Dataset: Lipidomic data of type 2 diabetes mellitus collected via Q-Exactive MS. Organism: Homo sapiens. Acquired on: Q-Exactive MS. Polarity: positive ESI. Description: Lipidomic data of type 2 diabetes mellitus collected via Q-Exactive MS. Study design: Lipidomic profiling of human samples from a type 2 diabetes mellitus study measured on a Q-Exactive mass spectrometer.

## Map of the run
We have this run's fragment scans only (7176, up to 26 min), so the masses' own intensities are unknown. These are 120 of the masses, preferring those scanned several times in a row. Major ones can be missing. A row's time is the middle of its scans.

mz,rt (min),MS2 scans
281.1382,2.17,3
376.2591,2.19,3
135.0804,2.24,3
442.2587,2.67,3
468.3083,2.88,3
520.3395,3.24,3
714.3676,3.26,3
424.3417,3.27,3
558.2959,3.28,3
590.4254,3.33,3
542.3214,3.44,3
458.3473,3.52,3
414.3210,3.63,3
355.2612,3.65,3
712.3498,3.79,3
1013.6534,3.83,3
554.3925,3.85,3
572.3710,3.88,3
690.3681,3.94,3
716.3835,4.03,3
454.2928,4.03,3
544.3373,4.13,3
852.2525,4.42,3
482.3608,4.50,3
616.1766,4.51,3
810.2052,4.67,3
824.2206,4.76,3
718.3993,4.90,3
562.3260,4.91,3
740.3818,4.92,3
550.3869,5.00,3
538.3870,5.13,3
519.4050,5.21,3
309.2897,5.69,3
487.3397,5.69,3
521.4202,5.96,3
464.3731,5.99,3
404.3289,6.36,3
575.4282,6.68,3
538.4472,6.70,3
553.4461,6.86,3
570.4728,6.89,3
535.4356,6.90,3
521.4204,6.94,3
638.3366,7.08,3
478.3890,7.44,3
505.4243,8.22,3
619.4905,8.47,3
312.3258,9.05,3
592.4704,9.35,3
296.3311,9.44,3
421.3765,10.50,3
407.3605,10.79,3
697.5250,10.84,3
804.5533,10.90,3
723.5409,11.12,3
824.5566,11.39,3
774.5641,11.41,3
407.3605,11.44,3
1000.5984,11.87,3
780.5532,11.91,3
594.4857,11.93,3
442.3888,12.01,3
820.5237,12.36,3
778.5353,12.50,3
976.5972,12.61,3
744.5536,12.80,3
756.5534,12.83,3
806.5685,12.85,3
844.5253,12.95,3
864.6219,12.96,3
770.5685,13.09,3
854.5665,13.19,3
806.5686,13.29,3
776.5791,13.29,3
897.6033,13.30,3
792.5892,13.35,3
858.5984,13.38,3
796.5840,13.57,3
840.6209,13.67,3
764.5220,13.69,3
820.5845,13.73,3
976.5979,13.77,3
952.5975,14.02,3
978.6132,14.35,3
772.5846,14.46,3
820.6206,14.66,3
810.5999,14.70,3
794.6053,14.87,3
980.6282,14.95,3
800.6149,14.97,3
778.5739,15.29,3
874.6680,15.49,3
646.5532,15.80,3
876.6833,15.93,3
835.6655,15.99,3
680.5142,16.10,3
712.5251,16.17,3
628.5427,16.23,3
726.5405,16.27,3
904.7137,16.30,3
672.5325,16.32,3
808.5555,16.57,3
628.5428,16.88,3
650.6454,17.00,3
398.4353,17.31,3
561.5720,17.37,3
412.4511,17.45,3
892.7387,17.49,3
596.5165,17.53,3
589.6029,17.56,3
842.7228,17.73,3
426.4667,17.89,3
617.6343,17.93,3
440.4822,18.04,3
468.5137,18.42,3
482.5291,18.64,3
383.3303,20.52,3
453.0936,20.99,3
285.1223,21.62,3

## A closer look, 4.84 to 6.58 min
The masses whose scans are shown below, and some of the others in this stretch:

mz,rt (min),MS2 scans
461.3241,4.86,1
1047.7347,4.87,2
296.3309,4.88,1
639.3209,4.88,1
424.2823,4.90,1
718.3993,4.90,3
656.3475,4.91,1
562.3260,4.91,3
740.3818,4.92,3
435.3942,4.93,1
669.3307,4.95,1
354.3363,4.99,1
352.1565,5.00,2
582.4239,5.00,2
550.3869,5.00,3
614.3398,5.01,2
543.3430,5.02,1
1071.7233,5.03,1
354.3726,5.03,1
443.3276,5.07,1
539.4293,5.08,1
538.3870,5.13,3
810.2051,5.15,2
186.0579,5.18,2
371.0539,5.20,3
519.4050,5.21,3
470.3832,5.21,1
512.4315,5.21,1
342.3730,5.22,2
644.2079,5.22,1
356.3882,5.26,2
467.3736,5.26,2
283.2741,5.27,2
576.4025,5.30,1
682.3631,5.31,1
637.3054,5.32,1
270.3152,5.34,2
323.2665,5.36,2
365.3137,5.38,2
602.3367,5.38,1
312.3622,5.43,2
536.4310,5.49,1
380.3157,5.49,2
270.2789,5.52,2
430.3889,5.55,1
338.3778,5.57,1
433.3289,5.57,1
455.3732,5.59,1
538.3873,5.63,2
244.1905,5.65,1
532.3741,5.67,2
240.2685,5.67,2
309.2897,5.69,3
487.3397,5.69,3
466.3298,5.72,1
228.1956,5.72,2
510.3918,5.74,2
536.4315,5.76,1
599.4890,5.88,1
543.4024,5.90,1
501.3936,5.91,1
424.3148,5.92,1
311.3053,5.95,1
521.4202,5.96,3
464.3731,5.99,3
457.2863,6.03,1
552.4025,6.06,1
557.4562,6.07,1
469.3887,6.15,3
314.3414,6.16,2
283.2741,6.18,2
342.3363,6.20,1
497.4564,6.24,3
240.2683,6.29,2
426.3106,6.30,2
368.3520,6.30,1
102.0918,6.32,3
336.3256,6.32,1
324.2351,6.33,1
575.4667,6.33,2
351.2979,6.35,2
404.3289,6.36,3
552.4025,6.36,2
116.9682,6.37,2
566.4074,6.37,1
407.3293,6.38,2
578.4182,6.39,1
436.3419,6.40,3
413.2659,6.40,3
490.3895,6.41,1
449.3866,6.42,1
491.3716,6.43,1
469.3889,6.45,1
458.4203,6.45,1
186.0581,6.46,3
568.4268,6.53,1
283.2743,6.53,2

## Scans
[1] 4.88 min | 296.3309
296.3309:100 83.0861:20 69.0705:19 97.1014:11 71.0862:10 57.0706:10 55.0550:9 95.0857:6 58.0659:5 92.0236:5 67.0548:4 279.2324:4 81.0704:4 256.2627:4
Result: Likely formula C20H41N ([M+H]+, ion C20H42N+). (p = 0.84).
Peaks:
  m/z 55.0550 C4H7+
  m/z 57.0706 C4H9+
  m/z 58.0659 C3H8N+
  m/z 67.0548 C5H7+
  m/z 69.0705 C5H9+
  m/z 71.0862 C5H11+
  m/z 81.0704 C6H9+
  m/z 83.0861 C6H11+
  m/z 95.0857 C7H11+
  m/z 97.1014 C7H13+ loss of C13H29N
  m/z 296.3309 precursor

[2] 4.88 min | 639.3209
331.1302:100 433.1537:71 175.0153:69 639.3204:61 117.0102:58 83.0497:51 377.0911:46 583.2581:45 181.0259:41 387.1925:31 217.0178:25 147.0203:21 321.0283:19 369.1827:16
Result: By mass alone: 83.0497 C5H7O+.

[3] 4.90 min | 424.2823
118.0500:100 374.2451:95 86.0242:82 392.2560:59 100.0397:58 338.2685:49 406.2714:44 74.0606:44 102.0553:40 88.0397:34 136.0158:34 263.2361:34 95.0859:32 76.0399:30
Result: By mass alone: 118.0500 C4H8NO3+, 102.0553 C4H8NO2+, 100.0397 C4H6NO2+, 95.0859 C7H11+, 88.0397 C3H6NO2+, 86.0242 C3H4NO2+, 76.0399 C2H6NO2+, 74.0606 C3H8NO+.

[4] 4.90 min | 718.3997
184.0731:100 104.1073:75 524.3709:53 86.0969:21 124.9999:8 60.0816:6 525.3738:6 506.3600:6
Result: By mass alone: 104.1073 C5H14NO+, 86.0969 C5H12N+.

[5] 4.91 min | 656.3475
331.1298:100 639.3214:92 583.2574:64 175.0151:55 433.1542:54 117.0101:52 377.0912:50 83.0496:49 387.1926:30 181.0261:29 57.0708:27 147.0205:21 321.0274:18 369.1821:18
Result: By mass alone: 83.0496 C5H7O+.

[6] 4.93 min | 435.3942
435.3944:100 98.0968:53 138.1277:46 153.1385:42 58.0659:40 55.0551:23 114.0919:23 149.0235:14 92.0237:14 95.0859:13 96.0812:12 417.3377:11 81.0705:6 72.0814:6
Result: Ion formula probably C27H51N2O2+. The call may need more than this one scan. (p = 0.57).
Peaks:
  m/z 55.0551 C4H7+
  m/z 58.0659 C3H8N+
  m/z 72.0814 C4H10N+
  m/z 81.0705 C6H9+
  m/z 95.0859 C7H11+
  m/z 96.0812 C6H10N+
  m/z 98.0968 C6H12N+
  m/z 114.0919 C6H12NO+
  m/z 138.1277 C9H16N+
  m/z 153.1385 C9H17N2+
  m/z 435.3944 precursor

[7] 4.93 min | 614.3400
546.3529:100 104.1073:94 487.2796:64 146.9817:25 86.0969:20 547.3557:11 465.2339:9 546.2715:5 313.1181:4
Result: By mass alone: 104.1073 C5H14NO+, 86.0969 C5H12N+.

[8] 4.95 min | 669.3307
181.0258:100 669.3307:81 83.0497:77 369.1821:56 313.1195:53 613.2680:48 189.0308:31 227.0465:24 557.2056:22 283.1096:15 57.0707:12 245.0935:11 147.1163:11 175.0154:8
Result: Likely formula C34H54O9P2 ([M+H]+, ion C34H55O9P2+). (p = 0.85).
Chance of each structure for C34H54O9P2 [M+H]+:
  COP(=O)(OCC1(CO)COP(=O)(Oc2ccc(C(C)(C)C)cc2C(C)(C)C)OC1)Oc1ccc(C(C)(C)C)cc1C(C)(C)C (in silico) 19%
  something else 81%
Peaks:
  m/z 57.0707 C4H9+
  m/z 83.0497 C5H7O+
  m/z 147.1163 C11H15+
  m/z 175.0154 C6H8O4P+
  m/z 181.0258 C5H10O5P+
  m/z 189.0308 C7H10O4P+
  m/z 227.0465 C10H12O4P+
  m/z 245.0935 C11H18O4P+
  m/z 283.1096 C14H20O4P+
  m/z 669.3307 precursor

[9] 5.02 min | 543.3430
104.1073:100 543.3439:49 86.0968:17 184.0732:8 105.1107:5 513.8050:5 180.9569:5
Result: By mass alone: 104.1073 C5H14NO+, 86.0968 C5H12N+. Tentative formulas, best first: C31H47N2O6+, score 0.34.

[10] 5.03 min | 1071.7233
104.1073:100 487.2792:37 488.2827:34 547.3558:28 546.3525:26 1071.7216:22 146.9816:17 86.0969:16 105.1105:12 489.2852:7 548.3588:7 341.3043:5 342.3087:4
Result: The ion is C52H108N2NaO14P2+. What was isolated is the M+2 isotope of that ion. (p = 0.94)

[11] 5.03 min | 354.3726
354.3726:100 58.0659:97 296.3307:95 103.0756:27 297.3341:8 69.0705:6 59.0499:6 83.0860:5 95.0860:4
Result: Ion formula probably C23H48NO+. A better scan would help confirm this.

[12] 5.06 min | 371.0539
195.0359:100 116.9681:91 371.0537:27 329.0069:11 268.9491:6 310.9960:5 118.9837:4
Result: Reads as metal adduct ion. (p = 0.78)

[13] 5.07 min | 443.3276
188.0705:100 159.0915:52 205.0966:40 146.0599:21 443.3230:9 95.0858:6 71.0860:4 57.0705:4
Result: Tentatively C16:0 N-Acyl Tryptophan, CCCCCCCCCCCCCCCC(=O)NC(Cc1c[nH]c2ccccc12)C(=O)O or a related isomer (C27H42N2O3, [M+H]+). (p = 0.67). Likely class: Carboxylic acids and derivatives.
Peaks:
  m/z 57.0705 C4H9+
  m/z 71.0860 C5H11+
  m/z 95.0858 C7H11+
  m/z 146.0599 C9H8NO+
  m/z 159.0915 C10H11N2+
  m/z 188.0705 C11H10NO2+
  m/z 443.3230 precursor

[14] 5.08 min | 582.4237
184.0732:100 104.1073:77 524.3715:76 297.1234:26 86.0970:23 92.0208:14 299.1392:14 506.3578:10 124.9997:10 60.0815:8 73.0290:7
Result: By mass alone: 104.1073 C5H14NO+, 86.0970 C5H12N+, 73.0290 C3H5O2+.

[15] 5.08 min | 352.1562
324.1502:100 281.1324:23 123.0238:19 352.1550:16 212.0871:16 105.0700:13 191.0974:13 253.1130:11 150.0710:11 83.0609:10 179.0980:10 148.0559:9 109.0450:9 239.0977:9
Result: By mass alone: 105.0700 C8H9+, 83.0609 C4H7N2+.

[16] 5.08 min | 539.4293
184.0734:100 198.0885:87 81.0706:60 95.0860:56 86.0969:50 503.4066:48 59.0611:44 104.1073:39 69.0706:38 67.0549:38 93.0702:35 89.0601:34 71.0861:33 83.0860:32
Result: By mass alone: 104.1073 C5H14NO+, 95.0860 C7H11+, 93.0702 C7H9+, 89.0601 C4H9O2+, 86.0969 C5H12N+, 83.0860 C6H11+, 81.0706 C6H9+, 71.0861 C5H11+, 69.0706 C5H9+.

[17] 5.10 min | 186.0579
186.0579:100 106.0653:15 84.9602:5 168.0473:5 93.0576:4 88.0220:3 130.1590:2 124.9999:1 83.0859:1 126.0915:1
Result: Ion formula probably C8H12NO2S+. (p = 0.62).
Peaks:
  m/z 83.0859 C6H11+ loss of C2HNO2S
  m/z 88.0220 C3H6NS+ loss of C5H6O2
  m/z 93.0576 C6H7N+•
  m/z 106.0653 C7H8N+ loss of CH4O2S
  m/z 126.0915 C7H12NO+ loss of COS
  m/z 168.0473 C8H10NOS+ loss of H2O
  m/z 186.0579 precursor

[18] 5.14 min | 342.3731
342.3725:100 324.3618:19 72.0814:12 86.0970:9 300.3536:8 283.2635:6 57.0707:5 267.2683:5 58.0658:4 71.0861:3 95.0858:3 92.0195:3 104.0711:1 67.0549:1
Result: Likely formula C22H47NO ([M+H]+, ion C22H48NO+).

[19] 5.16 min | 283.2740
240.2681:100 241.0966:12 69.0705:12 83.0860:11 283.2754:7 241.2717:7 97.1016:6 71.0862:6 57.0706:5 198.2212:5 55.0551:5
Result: Likely formula C17H34N2O ([M+H]+, ion C17H35N2O+).

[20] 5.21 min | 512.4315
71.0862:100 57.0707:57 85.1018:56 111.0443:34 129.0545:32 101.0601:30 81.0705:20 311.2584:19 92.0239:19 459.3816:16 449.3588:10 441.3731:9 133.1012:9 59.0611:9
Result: By mass alone: 133.1012 C10H13+, 129.0545 C6H9O3+, 111.0443 C6H7O2+, 101.0601 C5H9O2+, 85.1018 C6H13+, 81.0705 C6H9+, 71.0862 C5H11+.

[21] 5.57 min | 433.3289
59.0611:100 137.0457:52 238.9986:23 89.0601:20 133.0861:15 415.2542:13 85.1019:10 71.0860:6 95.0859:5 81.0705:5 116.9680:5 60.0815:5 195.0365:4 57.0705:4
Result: By mass alone: 137.0457 C5H5N4O+, 133.0861 C6H13O3+, 95.0859 C7H11+, 89.0601 C4H9O2+, 85.1019 C6H13+, 81.0705 C6H9+, 71.0860 C5H11+.

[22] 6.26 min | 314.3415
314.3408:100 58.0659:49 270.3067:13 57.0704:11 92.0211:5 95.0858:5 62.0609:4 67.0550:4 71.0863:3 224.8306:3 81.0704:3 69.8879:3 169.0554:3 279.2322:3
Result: Likely formula C20H43NO ([M+H]+, ion C20H44NO+). (p = 0.73).
Peaks:
  m/z 57.0704 C4H9+
  m/z 58.0659 C3H8N+
  m/z 62.0609 C2H8NO+
  m/z 67.0550 C5H7+
  m/z 71.0863 C5H11+
  m/z 81.0704 C6H9+
  m/z 95.0858 C7H11+
  m/z 314.3408 precursor

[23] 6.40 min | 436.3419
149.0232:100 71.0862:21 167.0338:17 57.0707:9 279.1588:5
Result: Likely formula C26H42O4 ([M+NH4]+, ion C26H46NO4+). (p = 0.91). Likely class: Benzene and substituted derivatives.
Chance of each structure for C26H42O4 [M+NH4]+:
  Dinonyl phthalate, CCCCCCCCCOC(=O)c1ccccc1C(=O)OCCCCCCCCC 11%
  Octyl decyl phthalate, CCCCCCCCCCOC(=O)c1ccccc1C(=O)OCCCCCCCC 5%
  1-O-heptyl 2-O-undecyl benzene-1,2-dicarboxylate, CCCCCCCCCCCOC(=O)c1ccccc1C(=O)OCCCCCCC 4%
  bis(2-ethylheptyl) benzene-1,2-dicarboxylate, CCCCCC(CC)COC(=O)c1ccccc1C(=O)OCC(CC)CCCCC 3%
  something else 77%
Peaks:
  m/z 57.0707 C4H9+
  m/z 71.0862 C5H11+
  m/z 149.0232 C8H5O3+
  m/z 167.0338 C8H7O4+

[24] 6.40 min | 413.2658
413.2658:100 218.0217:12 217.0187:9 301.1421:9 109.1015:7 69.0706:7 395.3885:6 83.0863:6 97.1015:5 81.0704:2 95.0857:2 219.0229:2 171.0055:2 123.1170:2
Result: The ion is C24H38NaO4+. (p = 0.94). Likely class: Benzene and substituted derivatives. A better scan would help confirm this.
Peaks:
  m/z 69.0706 C5H9+
  m/z 81.0704 C6H9+
  m/z 83.0863 C6H11+
  m/z 95.0857 C7H11+
  m/z 97.1015 C7H13+
  m/z 109.1015 C8H13+
  m/z 123.1170 C9H15+
  m/z 301.1421 C16H22NaO4+ loss of C8H16
  m/z 413.2658 precursor

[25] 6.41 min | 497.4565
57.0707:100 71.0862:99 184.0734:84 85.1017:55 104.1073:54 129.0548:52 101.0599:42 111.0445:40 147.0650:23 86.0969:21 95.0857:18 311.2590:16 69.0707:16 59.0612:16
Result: By mass alone: 129.0548 C6H9O3+, 111.0445 C6H7O2+, 104.1073 C5H14NO+, 101.0599 C5H9O2+, 95.0857 C7H11+, 86.0969 C5H12N+, 85.1017 C6H13+, 71.0862 C5H11+.

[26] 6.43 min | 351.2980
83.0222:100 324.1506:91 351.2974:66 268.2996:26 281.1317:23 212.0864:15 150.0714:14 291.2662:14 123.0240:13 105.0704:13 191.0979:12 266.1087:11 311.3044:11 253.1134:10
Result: By mass alone: 105.0704 C8H9+.

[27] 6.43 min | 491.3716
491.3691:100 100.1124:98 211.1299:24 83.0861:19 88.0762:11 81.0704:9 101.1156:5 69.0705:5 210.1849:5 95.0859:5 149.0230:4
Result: By mass alone: 100.1124 C6H14N+, 88.0762 C4H10NO+, 83.0861 C6H11+, 81.0704 C6H9+, 69.0705 C5H9+.

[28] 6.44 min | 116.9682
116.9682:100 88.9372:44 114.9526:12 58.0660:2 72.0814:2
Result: Reads as inorganic or metal-containing ion. (p = 0.80)

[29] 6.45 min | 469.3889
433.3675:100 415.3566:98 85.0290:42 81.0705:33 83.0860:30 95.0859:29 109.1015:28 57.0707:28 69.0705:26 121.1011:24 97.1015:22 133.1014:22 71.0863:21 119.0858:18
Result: By mass alone: 133.1014 C10H13+, 121.1011 C9H13+, 119.0858 C9H11+, 109.1015 C8H13+, 97.1015 C7H13+, 95.0859 C7H11+, 85.0290 C4H5O2+, 83.0860 C6H11+, 81.0705 C6H9+, 69.0705 C5H9+.

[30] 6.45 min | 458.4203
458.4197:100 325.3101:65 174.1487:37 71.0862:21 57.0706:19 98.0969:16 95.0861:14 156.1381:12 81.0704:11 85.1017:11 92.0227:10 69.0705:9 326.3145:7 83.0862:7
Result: The ion is C27H56NO4+. (p = 0.98). Likely class: Fatty Acyls.
Peaks:
  m/z 57.0706 C4H9+
  m/z 69.0705 C5H9+
  m/z 71.0862 C5H11+
  m/z 81.0704 C6H9+
  m/z 83.0862 C6H11+
  m/z 85.1017 C6H13+
  m/z 95.0861 C7H11+
  m/z 98.0969 C6H12N+
  m/z 156.1381 C9H18NO+
  m/z 174.1487 C9H20NO2+
  m/z 325.3101 C21H41O2+ loss of C6H15NO2
  m/z 458.4197 precursor

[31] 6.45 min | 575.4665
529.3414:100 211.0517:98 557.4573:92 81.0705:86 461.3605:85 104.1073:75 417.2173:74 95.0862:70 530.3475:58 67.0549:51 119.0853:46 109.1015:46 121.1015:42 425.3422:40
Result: Mass differences fit H2O to 557.4573. By mass alone: 121.1015 C9H13+, 109.1015 C8H13+, 104.1073 C5H14NO+, 95.0862 C7H11+, 81.0705 C6H9+.

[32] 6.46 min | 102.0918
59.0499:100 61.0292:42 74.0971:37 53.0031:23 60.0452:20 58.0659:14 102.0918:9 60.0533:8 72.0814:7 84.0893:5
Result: Ion formula probably C5H12NO+. (p = 0.90).
Peaks:
  m/z 58.0659 C3H8N+ loss of C2H4O
  m/z 59.0499 C3H7O+ loss of C2H5N
  m/z 60.0452 C2H6NO+ loss of C3H6
  m/z 72.0814 C4H10N+ loss of CH2O
  m/z 74.0971 C4H12N+ loss of CO
  m/z 102.0918 precursor

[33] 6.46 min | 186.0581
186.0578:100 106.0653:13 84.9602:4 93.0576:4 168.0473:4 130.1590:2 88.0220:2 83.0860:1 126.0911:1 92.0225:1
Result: Ion formula probably C8H12NO2S+. (p = 0.62).
Peaks:
  m/z 83.0860 C6H11+ loss of C2HNO2S
  m/z 88.0220 C3H6NS+ loss of C5H6O2
  m/z 93.0576 C6H7N+•
  m/z 106.0653 C7H8N+ loss of CH4O2S
  m/z 126.0911 C7H12NO+ loss of COS
  m/z 168.0473 C8H10NOS+ loss of H2O
  m/z 186.0578 precursor

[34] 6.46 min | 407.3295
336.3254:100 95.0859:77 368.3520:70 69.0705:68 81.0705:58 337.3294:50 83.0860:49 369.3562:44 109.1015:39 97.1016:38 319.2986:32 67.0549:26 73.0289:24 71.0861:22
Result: By mass alone: 109.1015 C8H13+, 97.1016 C7H13+, 95.0859 C7H11+, 83.0860 C6H11+, 81.0705 C6H9+, 73.0289 C3H5O2+, 71.0861 C5H11+, 69.0705 C5H9+, 67.0549 C5H7+.

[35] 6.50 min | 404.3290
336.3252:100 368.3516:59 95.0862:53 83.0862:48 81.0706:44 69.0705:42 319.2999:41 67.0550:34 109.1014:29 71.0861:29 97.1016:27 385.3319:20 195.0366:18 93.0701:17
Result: Ion formula probably C23H47ClNO2+. (p = 0.52).
Peaks:
  m/z 67.0550 C5H7+
  m/z 69.0705 C5H9+
  m/z 71.0861 C5H11+
  m/z 81.0706 C6H9+
  m/z 83.0862 C6H11+
  m/z 93.0701 C7H9+
  m/z 95.0862 C7H11+
  m/z 97.1016 C7H13+
  m/z 109.1014 C8H13+

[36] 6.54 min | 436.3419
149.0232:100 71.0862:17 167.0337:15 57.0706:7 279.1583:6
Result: Likely formula C26H42O4 ([M+NH4]+, ion C26H46NO4+). (p = 0.92). Likely class: Benzene and substituted derivatives.
Chance of each structure for C26H42O4 [M+NH4]+:
  Dinonyl phthalate, CCCCCCCCCOC(=O)c1ccccc1C(=O)OCCCCCCCCC 11%
  Octyl decyl phthalate, CCCCCCCCCCOC(=O)c1ccccc1C(=O)OCCCCCCCC 5%
  1-O-heptyl 2-O-undecyl benzene-1,2-dicarboxylate, CCCCCCCCCCCOC(=O)c1ccccc1C(=O)OCCCCCCC 4%
  bis(2-ethylheptyl) benzene-1,2-dicarboxylate, CCCCCC(CC)COC(=O)c1ccccc1C(=O)OCC(CC)CCCCC 3%
  something else 77%
Peaks:
  m/z 57.0706 C4H9+
  m/z 71.0862 C5H11+
  m/z 149.0232 C8H5O3+
  m/z 167.0337 C8H7O4+

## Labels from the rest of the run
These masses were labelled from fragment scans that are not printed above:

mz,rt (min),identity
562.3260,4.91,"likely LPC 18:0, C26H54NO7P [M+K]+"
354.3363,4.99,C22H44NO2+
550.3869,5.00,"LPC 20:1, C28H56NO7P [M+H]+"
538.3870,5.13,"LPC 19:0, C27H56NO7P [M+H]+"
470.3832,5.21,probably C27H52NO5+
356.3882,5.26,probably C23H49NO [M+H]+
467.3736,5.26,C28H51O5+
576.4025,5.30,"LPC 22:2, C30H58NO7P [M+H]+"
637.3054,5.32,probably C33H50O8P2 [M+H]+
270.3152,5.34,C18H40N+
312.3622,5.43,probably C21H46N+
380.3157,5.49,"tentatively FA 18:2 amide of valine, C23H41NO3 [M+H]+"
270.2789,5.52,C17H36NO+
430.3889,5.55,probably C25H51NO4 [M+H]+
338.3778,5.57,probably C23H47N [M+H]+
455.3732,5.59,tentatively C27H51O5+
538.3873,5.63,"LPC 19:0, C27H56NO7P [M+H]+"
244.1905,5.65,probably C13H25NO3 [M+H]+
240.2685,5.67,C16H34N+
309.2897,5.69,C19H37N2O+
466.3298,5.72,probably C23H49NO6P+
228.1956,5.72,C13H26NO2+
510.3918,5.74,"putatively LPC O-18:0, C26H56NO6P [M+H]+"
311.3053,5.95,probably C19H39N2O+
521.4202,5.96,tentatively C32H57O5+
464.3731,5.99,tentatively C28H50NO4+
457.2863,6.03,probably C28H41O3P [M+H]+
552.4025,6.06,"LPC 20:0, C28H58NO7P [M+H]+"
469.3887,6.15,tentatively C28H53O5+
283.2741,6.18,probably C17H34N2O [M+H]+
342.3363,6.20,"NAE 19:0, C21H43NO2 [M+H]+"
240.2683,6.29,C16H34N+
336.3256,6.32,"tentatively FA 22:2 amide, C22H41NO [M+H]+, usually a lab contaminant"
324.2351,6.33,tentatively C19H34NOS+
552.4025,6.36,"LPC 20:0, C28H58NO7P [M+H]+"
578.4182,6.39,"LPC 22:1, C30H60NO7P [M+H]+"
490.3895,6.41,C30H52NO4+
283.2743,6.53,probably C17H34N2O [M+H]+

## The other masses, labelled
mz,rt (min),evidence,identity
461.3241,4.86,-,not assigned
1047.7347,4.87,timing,probably [2M+H]+ of the molecule that gives 562.3260 (likely LPC 18:0)
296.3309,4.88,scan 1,probably C20H41N [M+H]+
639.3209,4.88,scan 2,not assigned
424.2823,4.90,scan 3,not assigned
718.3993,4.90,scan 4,not assigned
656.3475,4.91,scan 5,not assigned
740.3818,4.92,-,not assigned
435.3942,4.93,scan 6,tentatively C27H51N2O2+
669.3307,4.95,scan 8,probably C34H54O9P2 [M+H]+
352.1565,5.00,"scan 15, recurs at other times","not assigned (perhaps background, or a peak's tail)"
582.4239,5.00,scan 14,not assigned
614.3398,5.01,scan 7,not assigned
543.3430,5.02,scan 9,not assigned
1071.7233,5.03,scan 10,perhaps an isotope peak of C52H108N2NaO14P2+
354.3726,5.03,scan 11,tentatively C23H48NO+
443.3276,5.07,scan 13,"tentatively C16:0 N-Acyl Tryptophan or an isomer, C27H42N2O3 [M+H]+"
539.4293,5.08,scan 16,not assigned
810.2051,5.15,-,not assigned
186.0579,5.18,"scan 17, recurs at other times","tentatively C8H12NO2S+ (perhaps background, or a peak's tail)"
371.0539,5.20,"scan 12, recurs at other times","probably a metal adduct ion (perhaps background, or a peak's tail)"
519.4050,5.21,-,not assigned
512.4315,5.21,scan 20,not assigned
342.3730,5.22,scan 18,probably C22H47NO [M+H]+
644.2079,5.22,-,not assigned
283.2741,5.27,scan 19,probably C17H34N2O [M+H]+
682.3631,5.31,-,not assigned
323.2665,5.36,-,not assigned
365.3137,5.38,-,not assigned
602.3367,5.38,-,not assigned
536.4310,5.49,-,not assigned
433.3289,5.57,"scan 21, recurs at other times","not assigned (perhaps background, or a peak's tail)"
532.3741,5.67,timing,probably [M+Na]+ of the molecule that gives 510.3918 (putatively LPC O-18:0)
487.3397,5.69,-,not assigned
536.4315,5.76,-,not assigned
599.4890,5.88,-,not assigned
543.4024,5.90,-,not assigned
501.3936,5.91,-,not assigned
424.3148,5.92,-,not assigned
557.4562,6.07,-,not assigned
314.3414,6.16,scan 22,probably C20H43NO [M+H]+
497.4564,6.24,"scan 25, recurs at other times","not assigned (perhaps background, or a peak's tail)"
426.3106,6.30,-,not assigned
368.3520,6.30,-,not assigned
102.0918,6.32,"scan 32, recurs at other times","tentatively C5H12NO+ (perhaps background, or a peak's tail)"
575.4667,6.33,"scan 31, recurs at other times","not assigned (perhaps background, or a peak's tail)"
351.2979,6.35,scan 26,not assigned
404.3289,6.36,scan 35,tentatively C23H47ClNO2+
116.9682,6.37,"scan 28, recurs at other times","probably an inorganic or metal-containing ion (perhaps background, or a peak's tail)"
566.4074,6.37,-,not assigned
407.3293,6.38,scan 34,not assigned
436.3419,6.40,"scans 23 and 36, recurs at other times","probably C26H42O4 [M+NH4]+ (perhaps background, or a peak's tail)"
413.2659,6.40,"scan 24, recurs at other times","probably C24H38NaO4+ (perhaps background, or a peak's tail)"
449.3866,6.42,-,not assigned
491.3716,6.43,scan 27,not assigned
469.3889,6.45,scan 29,not assigned
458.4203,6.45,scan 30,C27H56NO4+
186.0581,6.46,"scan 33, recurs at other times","tentatively C8H12NO2S+ (perhaps background, or a peak's tail)"
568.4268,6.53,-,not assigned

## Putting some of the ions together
- At 4.91 min, 2 masses probably come from one molecule, likely LPC 18:0 (C26H54NO7P): 562.3260 [M+K]+ and 1047.7347 [2M+H]+.
- At 5.74 min, 2 masses probably come from one molecule, putatively LPC O-18:0 (C26H56NO6P): 510.3918 [M+H]+ and 532.3741 [M+Na]+.